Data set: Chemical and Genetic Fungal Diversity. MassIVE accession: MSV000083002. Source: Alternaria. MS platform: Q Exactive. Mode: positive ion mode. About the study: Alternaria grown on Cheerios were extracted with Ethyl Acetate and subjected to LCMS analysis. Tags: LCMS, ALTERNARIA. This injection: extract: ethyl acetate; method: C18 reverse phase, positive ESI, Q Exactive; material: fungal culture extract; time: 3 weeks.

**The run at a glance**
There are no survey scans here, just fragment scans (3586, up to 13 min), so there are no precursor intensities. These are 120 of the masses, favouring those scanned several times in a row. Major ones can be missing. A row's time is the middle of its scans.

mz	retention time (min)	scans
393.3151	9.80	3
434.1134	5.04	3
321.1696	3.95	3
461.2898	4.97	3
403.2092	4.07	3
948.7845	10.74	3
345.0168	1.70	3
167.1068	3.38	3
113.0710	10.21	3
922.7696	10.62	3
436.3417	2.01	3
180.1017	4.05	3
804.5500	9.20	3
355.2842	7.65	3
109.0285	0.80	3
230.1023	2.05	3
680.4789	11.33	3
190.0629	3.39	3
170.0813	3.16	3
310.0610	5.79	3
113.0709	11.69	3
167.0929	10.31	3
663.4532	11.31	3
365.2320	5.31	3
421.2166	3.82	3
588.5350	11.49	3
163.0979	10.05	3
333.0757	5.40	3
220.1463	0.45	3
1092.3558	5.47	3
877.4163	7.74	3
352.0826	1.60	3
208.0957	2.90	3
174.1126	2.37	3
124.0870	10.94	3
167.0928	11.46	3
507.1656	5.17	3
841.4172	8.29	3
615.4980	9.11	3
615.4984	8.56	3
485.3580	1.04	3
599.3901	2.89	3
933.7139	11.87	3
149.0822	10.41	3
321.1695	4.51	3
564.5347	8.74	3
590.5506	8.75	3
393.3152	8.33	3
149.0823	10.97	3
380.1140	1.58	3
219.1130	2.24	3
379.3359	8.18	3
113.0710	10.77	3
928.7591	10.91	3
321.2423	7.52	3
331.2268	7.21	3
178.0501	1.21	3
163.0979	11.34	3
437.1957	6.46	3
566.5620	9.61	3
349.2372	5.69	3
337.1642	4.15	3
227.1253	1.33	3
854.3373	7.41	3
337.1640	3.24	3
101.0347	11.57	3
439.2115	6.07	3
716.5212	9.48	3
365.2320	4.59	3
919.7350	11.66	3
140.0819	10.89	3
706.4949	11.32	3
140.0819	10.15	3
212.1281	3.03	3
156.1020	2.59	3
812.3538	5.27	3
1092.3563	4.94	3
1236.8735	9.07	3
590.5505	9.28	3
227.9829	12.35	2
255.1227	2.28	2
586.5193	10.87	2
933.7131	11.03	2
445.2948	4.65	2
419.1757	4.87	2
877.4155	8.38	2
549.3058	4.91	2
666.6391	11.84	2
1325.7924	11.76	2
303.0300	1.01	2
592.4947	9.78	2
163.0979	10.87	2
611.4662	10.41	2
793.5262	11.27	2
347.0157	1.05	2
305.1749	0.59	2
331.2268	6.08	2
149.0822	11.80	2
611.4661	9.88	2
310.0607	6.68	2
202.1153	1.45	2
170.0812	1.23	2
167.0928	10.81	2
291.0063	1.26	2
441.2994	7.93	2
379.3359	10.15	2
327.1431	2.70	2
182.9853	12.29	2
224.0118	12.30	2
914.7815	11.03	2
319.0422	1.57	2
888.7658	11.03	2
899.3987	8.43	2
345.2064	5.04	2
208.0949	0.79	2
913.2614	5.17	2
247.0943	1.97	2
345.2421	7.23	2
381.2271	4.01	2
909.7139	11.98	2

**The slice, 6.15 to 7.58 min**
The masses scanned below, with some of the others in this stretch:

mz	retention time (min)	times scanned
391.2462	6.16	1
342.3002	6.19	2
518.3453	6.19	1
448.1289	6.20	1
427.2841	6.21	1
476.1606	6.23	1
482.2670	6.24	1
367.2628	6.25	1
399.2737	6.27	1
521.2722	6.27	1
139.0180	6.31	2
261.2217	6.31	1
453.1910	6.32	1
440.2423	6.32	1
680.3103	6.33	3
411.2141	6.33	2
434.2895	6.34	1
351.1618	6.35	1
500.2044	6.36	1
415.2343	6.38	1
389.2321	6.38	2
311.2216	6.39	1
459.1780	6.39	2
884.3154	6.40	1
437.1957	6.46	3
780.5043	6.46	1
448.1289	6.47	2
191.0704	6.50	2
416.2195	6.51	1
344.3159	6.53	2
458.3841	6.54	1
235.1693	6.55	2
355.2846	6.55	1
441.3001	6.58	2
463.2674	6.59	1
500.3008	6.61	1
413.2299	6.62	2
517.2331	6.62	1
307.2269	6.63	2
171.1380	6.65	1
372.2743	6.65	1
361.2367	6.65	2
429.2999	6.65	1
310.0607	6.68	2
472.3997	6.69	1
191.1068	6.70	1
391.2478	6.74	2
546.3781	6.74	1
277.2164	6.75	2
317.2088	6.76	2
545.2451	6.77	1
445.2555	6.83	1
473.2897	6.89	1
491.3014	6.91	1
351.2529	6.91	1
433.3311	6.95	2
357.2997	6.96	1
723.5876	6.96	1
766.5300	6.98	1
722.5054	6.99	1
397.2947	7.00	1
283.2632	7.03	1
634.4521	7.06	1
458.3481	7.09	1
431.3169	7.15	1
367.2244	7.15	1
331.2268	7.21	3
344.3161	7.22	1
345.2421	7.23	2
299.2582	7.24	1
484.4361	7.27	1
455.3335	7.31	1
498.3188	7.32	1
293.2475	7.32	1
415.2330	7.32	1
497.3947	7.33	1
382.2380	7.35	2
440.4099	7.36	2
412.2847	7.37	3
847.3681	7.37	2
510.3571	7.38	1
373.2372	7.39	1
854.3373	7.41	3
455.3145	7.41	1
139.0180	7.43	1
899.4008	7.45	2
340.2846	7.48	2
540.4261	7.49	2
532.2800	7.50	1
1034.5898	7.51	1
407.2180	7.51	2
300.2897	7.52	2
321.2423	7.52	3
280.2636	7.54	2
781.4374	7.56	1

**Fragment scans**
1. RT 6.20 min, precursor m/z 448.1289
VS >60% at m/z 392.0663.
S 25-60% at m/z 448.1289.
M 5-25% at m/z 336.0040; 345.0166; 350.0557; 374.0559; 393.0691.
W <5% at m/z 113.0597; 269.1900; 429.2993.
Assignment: Likely metal adduct ion. Estimated probability 0.50.

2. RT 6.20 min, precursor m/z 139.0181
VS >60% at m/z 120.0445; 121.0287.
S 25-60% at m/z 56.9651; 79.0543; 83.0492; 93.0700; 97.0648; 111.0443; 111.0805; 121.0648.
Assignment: Likely calcium adduct ion: CaC4H7N2O+. This scan alone may not settle the call. Estimated probability 0.77.

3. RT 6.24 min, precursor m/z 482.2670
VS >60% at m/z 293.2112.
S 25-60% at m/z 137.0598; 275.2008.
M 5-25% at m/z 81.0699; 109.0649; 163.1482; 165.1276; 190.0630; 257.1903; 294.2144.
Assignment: By mass alone: 165.1276 C11H17O+, 163.1482 C12H19+, 137.0598 C8H9O2+, 109.0649 C7H9O+, 81.0699 C6H9+. Candidate ion formulas, none certain: C25H41NO6P+, score 0.38.

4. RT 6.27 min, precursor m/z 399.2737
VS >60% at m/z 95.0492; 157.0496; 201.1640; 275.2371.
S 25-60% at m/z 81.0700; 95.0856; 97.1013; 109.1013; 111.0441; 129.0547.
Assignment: C22H39O6+; most likely C22H38O6 as [M+H]+. No structure assigned. Estimated probability 0.77.
Peaks:
- 275.2371 = C19H31O+
- 201.1640 = C15H21+
- 157.0496 = C7H9O4+
- 129.0547 = C6H9O3+
- 111.0441 = C6H7O2+
- 109.1013 = C8H13+
- 97.1013 = C7H13+
- 95.0856 = C7H11+
- 95.0492 = C6H7O+
- 81.0700 = C6H9+

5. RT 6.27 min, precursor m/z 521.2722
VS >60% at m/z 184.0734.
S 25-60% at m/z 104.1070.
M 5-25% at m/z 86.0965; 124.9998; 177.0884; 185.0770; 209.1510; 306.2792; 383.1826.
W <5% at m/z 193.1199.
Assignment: By mass alone: 104.1070 C5H14NO+, 86.0965 C5H12N+. Commonly read as 104.1070 (choline), though other structures fit.

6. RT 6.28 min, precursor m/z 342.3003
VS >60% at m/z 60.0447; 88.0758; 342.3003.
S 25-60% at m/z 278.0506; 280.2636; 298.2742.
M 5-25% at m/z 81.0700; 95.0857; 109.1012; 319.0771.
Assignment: Best ion formula, uncertain: C20H40NO3+. Estimated probability 0.81.
Peaks:
- 342.3003 = C20H40NO3+ precursor
- 298.2742 = C18H36NO2+ (loss of C2H4O)
- 280.2636 = C18H34NO+ (loss of C2H6O2)
- 109.1012 = C8H13+
- 95.0857 = C7H11+
- 88.0758 = C4H10NO+
- 81.0700 = C6H9+
- 60.0447 = C2H6NO+

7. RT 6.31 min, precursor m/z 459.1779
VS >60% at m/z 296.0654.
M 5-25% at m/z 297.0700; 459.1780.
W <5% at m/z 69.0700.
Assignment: C26H28NaO6+; most likely C26H28O6 as [M+Na]+. No structure assigned. Estimated probability 0.86.
Peaks:
- 459.1780 = C26H28NaO6+ precursor
- 296.0654 = C15H13NaO5+•

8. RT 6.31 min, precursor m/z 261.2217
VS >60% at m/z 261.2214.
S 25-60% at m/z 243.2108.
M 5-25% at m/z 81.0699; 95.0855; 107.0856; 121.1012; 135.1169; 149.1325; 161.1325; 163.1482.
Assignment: Tentatively the lipid FA 18:3 (C18H30O2, [M+H-H2O]+). Estimated probability 0.53.
Peaks:
- 261.2214 = C18H29O+ precursor
- 243.2108 = C18H27+ (loss of H2O)
- 163.1482 = C12H19+ (loss of C6H10O)
- 161.1325 = C12H17+
- 149.1325 = C11H17+
- 135.1169 = C10H15+
- 121.1012 = C9H13+
- 107.0856 = C8H11+
- 95.0855 = C7H11+
- 81.0699 = C6H9+

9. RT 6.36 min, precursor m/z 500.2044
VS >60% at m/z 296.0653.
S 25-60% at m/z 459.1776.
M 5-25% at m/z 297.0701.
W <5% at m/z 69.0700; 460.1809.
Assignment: Best ion formula, uncertain: C28H31NNaO6+. This ion alone may not settle the call. Estimated probability 0.78.
Peaks:
- 459.1776 = C26H28NaO6+ (loss of C2H3N)
- 296.0653 = C15H13NaO5+•

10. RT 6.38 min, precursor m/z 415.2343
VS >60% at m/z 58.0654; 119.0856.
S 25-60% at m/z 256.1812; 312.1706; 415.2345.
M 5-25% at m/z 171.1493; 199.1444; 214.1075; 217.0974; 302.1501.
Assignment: Tentatively Tentoxin, CC(C)CC1NC(=O)C(C)N(C)C(=O)CNC(=O)C(=Cc2ccccc2)N(C)C1=O or a related isomer (C22H30N4O4, [M+H]+). Estimated probability 0.70. Class: Carboxylic acids and derivatives.
Peaks:
- 415.2345 = C22H31N4O4+ precursor
- 312.1706 = C18H22N3O2+
- 302.1501 = C16H20N3O3+
- 256.1812 = C16H22N3+
- 217.0974 = C12H13N2O2+
- 214.1075 = C10H16NO4+
- 199.1444 = C10H19N2O2+
- 171.1493 = C9H19N2O+
- 119.0856 = C9H11+
- 58.0654 = C3H8N+

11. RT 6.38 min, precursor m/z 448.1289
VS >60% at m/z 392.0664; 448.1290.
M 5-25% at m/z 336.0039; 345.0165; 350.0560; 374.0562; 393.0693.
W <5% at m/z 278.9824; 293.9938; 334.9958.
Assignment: Likely metal adduct ion. Estimated probability 0.50.

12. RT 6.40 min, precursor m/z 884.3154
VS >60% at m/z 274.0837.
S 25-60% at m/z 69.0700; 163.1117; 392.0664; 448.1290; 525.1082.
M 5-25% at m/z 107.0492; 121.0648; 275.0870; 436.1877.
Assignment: By mass alone: 163.1117 C11H15O+, 121.0648 C8H9O+, 107.0492 C7H7O+, 69.0700 C5H9+.

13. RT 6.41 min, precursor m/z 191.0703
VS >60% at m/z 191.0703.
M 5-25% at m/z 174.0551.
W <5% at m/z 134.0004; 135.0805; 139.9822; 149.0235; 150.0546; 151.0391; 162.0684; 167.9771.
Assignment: Likely calcium adduct ion: CaC5H15N2O3+. Estimated probability 0.74.

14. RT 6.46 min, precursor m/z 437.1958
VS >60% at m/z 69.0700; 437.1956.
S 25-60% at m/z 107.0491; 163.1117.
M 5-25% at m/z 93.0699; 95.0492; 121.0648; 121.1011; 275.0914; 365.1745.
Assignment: Comes out with scan 7, and together they fit one molecule, C26H28O6, as [M+Na]+ there and [M+H]+ here. So this ion is probably C26H29O6+.
Peaks:
- 437.1956 = C26H29O6+ precursor
- 365.1745 = C23H25O4+ (loss of C3H4O2)
- 275.0914 = C15H15O5+
- 163.1117 = C11H15O+
- 121.1011 = C9H13+
- 121.0648 = C8H9O+
- 107.0491 = C7H7O+
- 95.0492 = C6H7O+
- 93.0699 = C7H9+
- 69.0700 = C5H9+

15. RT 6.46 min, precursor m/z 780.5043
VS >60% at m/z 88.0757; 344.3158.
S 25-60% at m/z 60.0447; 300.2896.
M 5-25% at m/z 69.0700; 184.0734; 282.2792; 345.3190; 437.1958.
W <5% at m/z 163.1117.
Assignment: By mass alone: 88.0757 C4H10NO+, 69.0700 C5H9+, 60.0447 C2H6NO+.

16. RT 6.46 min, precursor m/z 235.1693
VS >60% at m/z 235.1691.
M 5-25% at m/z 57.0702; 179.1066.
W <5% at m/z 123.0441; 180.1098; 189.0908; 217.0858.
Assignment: Likely 3,5-Ditert-butyl-4-hydroxybenzaldehyde, CC(C)(C)c1cc(C=O)cc(C(C)(C)C)c1O (C15H22O2, [M+H]+). Estimated probability 0.88.
Structure candidates for C15H22O2 [M+H]+, most likely first:
- 88% 3,5-Ditert-butyl-4-hydroxybenzaldehyde, CC(C)(C)c1cc(C=O)cc(C(C)(C)C)c1O
- 6% 3,5-Di-tert-butylsalicylaldehyde, CC(C)(C)c1cc(C=O)c(O)c(C(C)(C)C)c1
- 6% not listed
Peaks:
- 235.1691 = C15H23O2+ precursor
- 179.1066 = C11H15O2+ from *c1cc(C=O)cc(C(C)(C)C)c1O
- 57.0702 = C4H9+ from *C(C)(C)C

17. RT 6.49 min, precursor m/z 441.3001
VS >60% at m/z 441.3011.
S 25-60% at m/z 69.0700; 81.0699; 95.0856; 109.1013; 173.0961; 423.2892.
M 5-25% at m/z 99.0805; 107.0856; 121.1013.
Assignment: C28H41O4+; most likely C28H40O4 as [M+H]+. No structure assigned. Estimated probability 0.80. Class: Steroids and steroid derivatives.
Peaks:
- 441.3011 = C28H41O4+ precursor
- 423.2892 = C28H39O3+ (loss of H2O)
- 173.0961 = C12H13O+
- 121.1013 = C9H13+
- 109.1013 = C8H13+
- 107.0856 = C8H11+
- 99.0805 = C6H11O+
- 95.0856 = C7H11+
- 81.0699 = C6H9+
- 69.0700 = C5H9+

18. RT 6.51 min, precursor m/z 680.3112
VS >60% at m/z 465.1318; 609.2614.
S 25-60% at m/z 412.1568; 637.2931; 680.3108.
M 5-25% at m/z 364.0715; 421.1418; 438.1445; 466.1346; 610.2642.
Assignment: Unassigned.

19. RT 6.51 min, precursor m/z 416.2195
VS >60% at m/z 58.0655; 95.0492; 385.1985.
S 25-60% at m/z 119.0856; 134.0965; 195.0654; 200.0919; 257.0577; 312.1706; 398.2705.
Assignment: By mass alone: 134.0965 C9H12N+, 119.0856 C9H11+, 95.0492 C6H7O+, 58.0655 C3H8N+.

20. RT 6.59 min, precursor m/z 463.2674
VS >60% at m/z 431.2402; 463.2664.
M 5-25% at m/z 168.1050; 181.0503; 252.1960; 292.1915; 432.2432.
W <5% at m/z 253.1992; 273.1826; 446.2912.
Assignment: C24H40NaO7+; most likely C24H40O7 as [M+Na]+. No structure assigned. Estimated probability 0.76.
Peaks:
- 463.2664 = C24H40NaO7+ precursor
- 431.2402 = C23H36NaO6+ (loss of CH4O)
- 181.0503 = C9H9O4+

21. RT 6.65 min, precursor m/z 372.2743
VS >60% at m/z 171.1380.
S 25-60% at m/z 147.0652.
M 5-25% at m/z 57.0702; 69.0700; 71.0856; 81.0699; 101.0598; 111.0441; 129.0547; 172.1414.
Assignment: C20H38NO5+; most likely C20H34O5 as [M+NH4]+. No structure assigned. Estimated probability 0.83.
Peaks:
- 171.1380 = C10H19O2+
- 147.0652 = C6H11O4+
- 129.0547 = C6H9O3+
- 111.0441 = C6H7O2+
- 101.0598 = C5H9O2+
- 81.0699 = C6H9+
- 71.0856 = C5H11+
- 69.0700 = C5H9+
- 57.0702 = C4H9+

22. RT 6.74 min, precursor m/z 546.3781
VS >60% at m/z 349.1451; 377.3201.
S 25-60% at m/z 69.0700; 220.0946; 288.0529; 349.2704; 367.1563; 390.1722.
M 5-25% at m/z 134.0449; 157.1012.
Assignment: By mass alone: 157.1012 C12H13+, 69.0700 C5H9+.

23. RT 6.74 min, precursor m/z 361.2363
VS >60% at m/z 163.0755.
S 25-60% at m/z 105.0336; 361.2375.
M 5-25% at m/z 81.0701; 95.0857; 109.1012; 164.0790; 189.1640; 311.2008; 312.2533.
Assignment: Best ion formula, uncertain: C22H33O4+. Estimated probability 0.60.
Peaks:
- 361.2375 = C22H33O4+ precursor
- 311.2008 = C21H27O2+
- 189.1640 = C14H21+
- 163.0755 = C10H11O2+
- 109.1012 = C8H13+
- 105.0336 = C7H5O+
- 95.0857 = C7H11+
- 81.0701 = C6H9+

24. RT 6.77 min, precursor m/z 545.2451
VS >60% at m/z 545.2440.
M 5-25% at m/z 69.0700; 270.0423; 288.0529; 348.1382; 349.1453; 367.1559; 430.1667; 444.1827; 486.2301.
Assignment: By mass alone: 69.0700 C5H9+.

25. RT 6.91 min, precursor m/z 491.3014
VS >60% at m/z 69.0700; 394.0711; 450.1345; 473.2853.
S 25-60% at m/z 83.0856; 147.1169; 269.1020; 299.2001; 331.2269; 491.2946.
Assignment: By mass alone: 147.1169 C11H15+, 83.0856 C6H11+, 69.0700 C5H9+.

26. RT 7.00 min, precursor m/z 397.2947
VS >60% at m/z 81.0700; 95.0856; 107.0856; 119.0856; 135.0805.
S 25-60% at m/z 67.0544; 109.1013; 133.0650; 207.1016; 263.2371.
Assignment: Best ion formula, uncertain: C23H41O5+.
Peaks:
- 263.2371 = C18H31O+
- 207.1016 = C12H15O3+
- 135.0805 = C9H11O+
- 133.0650 = C9H9O+
- 119.0856 = C9H11+
- 109.1013 = C8H13+
- 107.0856 = C8H11+
- 95.0856 = C7H11+
- 81.0700 = C6H9+
- 67.0544 = C5H7+

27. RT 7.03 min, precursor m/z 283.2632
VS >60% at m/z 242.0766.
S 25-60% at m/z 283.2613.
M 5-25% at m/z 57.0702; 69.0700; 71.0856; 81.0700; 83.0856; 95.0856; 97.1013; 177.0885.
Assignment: The ion is C18H35O2+. Estimated probability 1.00. Class: Fatty Acyls.
Peaks:
- 283.2613 = C18H35O2+ precursor
- 97.1013 = C7H13+
- 95.0856 = C7H11+
- 83.0856 = C6H11+
- 81.0700 = C6H9+
- 71.0856 = C5H11+
- 69.0700 = C5H9+
- 57.0702 = C4H9+

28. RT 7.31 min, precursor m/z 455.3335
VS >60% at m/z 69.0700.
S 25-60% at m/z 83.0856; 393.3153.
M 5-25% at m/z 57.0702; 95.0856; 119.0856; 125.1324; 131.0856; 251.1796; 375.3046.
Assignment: By mass alone: 131.0856 C10H11+, 125.1324 C9H17+, 119.0856 C9H11+, 95.0856 C7H11+, 83.0856 C6H11+, 69.0700 C5H9+, 57.0702 C4H9+. Candidate ion formulas, none certain: C30H47OS+, score 0.16.

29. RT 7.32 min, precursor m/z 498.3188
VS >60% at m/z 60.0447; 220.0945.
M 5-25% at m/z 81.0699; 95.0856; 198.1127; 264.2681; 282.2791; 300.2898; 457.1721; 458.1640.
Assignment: Best ion formula, uncertain: C28H45NNaO5+. This ion alone may not settle the call. Estimated probability 0.61.
Peaks:
- 300.2898 = C18H38NO2+
- 282.2791 = C18H36NO+
- 264.2681 = C18H34N+
- 220.0945 = C10H15NNaO3+
- 198.1127 = C10H16NO3+
- 95.0856 = C7H11+
- 81.0699 = C6H9+
- 60.0447 = C2H6NO+

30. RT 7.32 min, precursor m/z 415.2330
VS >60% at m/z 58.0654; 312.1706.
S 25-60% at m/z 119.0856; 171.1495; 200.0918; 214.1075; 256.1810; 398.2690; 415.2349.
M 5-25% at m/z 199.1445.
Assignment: Tentatively Tentoxin, CC(C)CC1NC(=O)C(C)N(C)C(=O)CNC(=O)C(=Cc2ccccc2)N(C)C1=O or a related isomer (C22H30N4O4, [M+H]+). Estimated probability 0.69. Class: Carboxylic acids and derivatives.
Peaks:
- 415.2349 = C22H31N4O4+ precursor
- 312.1706 = C18H22N3O2+
- 256.1810 = C16H22N3+
- 214.1075 = C10H16NO4+
- 200.0918 = C9H14NO4+
- 199.1445 = C10H19N2O2+
- 171.1495 = C9H19N2O+
- 119.0856 = C9H11+
- 58.0654 = C3H8N+

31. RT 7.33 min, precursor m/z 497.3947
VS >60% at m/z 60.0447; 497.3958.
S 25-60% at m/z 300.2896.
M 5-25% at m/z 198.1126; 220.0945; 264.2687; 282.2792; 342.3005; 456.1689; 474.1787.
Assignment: By mass alone: 60.0447 C2H6NO+. Candidate ion formulas, none certain: C28H53N2O5+, score 0.47.

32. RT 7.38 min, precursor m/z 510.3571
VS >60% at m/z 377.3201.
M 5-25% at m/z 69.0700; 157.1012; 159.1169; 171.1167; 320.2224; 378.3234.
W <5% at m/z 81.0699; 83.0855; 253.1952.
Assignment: Best ion formula, uncertain: C32H48NO4+. Estimated probability 0.88.
Peaks:
- 377.3201 = C28H41+
- 320.2224 = C19H30NO3+
- 171.1167 = C13H15+
- 159.1169 = C12H15+
- 157.1012 = C12H13+
- 69.0700 = C5H9+

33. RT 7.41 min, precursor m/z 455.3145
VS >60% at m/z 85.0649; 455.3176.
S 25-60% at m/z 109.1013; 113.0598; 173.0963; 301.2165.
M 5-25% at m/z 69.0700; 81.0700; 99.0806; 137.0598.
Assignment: Best ion formula, uncertain: C29H43O4+. Estimated probability 0.79.
Peaks:
- 455.3176 = C29H43O4+ precursor
- 301.2165 = C20H29O2+
- 173.0963 = C12H13O+
- 137.0598 = C8H9O2+
- 113.0598 = C6H9O2+
- 109.1013 = C8H13+
- 99.0806 = C6H11O+
- 85.0649 = C5H9O+
- 81.0700 = C6H9+
- 69.0700 = C5H9+

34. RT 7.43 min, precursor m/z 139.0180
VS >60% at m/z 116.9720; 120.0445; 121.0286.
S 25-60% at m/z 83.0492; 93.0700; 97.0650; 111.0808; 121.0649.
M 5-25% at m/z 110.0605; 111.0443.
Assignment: Unknown.

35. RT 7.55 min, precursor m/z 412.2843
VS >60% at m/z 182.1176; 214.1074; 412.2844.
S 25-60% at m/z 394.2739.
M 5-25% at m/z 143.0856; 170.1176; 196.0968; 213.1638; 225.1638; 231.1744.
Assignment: The ion is C26H38NO3+. Estimated probability 0.99. Class: Prenol lipids.
Peaks:
- 412.2844 = C26H38NO3+ precursor
- 394.2739 = C26H36NO2+ (loss of H2O)
- 231.1744 = C16H23O+
- 225.1638 = C17H21+
- 213.1638 = C16H21+
- 196.0968 = C10H14NO3+
- 182.1176 = C10H16NO2+
- 170.1176 = C9H16NO2+
- 143.0856 = C11H11+

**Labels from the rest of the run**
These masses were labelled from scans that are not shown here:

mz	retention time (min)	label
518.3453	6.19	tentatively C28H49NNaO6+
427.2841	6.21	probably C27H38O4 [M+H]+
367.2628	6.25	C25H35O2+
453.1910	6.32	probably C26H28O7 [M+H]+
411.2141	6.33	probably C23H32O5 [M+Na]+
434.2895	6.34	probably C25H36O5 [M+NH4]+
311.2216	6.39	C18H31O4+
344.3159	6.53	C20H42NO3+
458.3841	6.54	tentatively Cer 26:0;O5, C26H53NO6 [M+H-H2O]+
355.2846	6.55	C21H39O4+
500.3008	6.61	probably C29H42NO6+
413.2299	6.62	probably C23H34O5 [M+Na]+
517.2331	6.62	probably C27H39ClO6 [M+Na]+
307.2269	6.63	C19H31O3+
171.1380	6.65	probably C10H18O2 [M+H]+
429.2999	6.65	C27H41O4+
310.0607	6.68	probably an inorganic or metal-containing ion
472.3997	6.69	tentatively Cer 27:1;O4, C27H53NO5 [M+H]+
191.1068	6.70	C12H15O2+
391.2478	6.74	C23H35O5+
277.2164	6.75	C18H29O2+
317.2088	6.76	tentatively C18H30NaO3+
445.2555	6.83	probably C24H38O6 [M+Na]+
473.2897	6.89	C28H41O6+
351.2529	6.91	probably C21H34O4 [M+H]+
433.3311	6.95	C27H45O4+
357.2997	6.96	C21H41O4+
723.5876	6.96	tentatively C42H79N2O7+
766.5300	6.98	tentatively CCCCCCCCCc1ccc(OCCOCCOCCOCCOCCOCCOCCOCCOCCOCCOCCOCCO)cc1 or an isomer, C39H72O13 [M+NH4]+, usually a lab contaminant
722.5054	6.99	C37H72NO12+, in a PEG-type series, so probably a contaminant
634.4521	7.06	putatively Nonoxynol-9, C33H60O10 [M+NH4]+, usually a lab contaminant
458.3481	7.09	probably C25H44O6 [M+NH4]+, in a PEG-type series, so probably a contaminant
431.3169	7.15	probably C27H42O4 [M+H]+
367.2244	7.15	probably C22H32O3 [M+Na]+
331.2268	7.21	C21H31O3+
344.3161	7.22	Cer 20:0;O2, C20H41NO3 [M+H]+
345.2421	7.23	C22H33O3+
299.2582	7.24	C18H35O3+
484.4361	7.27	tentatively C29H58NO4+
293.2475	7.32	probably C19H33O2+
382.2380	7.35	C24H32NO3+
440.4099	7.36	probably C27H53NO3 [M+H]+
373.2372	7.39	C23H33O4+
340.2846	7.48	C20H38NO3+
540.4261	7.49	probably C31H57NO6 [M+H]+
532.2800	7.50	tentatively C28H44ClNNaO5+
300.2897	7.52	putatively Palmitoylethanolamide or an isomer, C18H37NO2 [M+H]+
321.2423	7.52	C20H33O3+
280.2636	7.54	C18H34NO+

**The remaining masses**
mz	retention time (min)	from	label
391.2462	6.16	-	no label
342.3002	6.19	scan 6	tentatively C20H40NO3+
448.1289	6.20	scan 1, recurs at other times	probably a metal adduct ion (perhaps background, or a peak's tail)
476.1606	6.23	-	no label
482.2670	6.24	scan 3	no label
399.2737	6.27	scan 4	probably C22H38O6 [M+H]+
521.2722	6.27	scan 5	no label
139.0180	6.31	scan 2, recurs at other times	probably a calcium adduct ion (perhaps background, or a peak's tail)
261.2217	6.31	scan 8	tentatively FA 18:3, C18H30O2 [M+H-H2O]+
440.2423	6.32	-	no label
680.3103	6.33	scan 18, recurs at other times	no label (perhaps background, or a peak's tail)
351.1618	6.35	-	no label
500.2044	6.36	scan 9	tentatively C28H31NNaO6+
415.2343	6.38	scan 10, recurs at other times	tentatively Tentoxin or an isomer, C22H30N4O4 [M+H]+ (perhaps background, or a peak's tail)
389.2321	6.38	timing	probably [M+H]+ of the molecule that gives 411.2141 (C23H32O5)
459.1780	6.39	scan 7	probably C26H28O6 [M+Na]+
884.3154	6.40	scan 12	no label
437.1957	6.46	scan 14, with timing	probably [M+H]+ of the molecule that gives 459.1780 (C26H28O6)
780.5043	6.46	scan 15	no label
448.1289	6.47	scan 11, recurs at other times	probably a metal adduct ion (perhaps background, or a peak's tail)
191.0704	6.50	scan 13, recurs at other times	probably a calcium adduct ion (perhaps background, or a peak's tail)
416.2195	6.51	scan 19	no label
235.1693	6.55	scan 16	likely 3,5-Ditert-butyl-4-hydroxybenzaldehyde, C15H22O2 [M+H]+, usually a lab contaminant
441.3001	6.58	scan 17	probably C28H40O4 [M+H]+
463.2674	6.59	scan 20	probably C24H40O7 [M+Na]+
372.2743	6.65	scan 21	probably C20H34O5 [M+NH4]+
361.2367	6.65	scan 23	tentatively C22H33O4+
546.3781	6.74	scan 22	no label
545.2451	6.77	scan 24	no label
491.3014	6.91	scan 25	no label
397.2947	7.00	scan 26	tentatively C23H41O5+
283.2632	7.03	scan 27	C18H35O2+
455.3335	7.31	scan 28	no label
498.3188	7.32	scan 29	tentatively C28H45NNaO5+
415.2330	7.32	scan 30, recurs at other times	tentatively Tentoxin or an isomer, C22H30N4O4 [M+H]+ (perhaps background, or a peak's tail)
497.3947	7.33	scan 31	no label
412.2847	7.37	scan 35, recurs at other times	C26H38NO3+ (perhaps background, or a peak's tail)
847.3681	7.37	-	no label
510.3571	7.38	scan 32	tentatively C32H48NO4+
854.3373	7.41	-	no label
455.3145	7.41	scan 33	tentatively C29H43O4+
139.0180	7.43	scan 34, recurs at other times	no label (perhaps background, or a peak's tail)
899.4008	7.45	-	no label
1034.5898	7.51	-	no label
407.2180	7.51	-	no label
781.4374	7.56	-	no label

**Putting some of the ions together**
- At 6.33 min, 2 masses probably come from one molecule, C23H32O5: 411.2141 [M+Na]+ and 389.2321 [M+H]+.
- At 6.39 min, 2 masses probably come from one molecule, C26H28O6: 459.1780 [M+Na]+ and 437.1957 [M+H]+.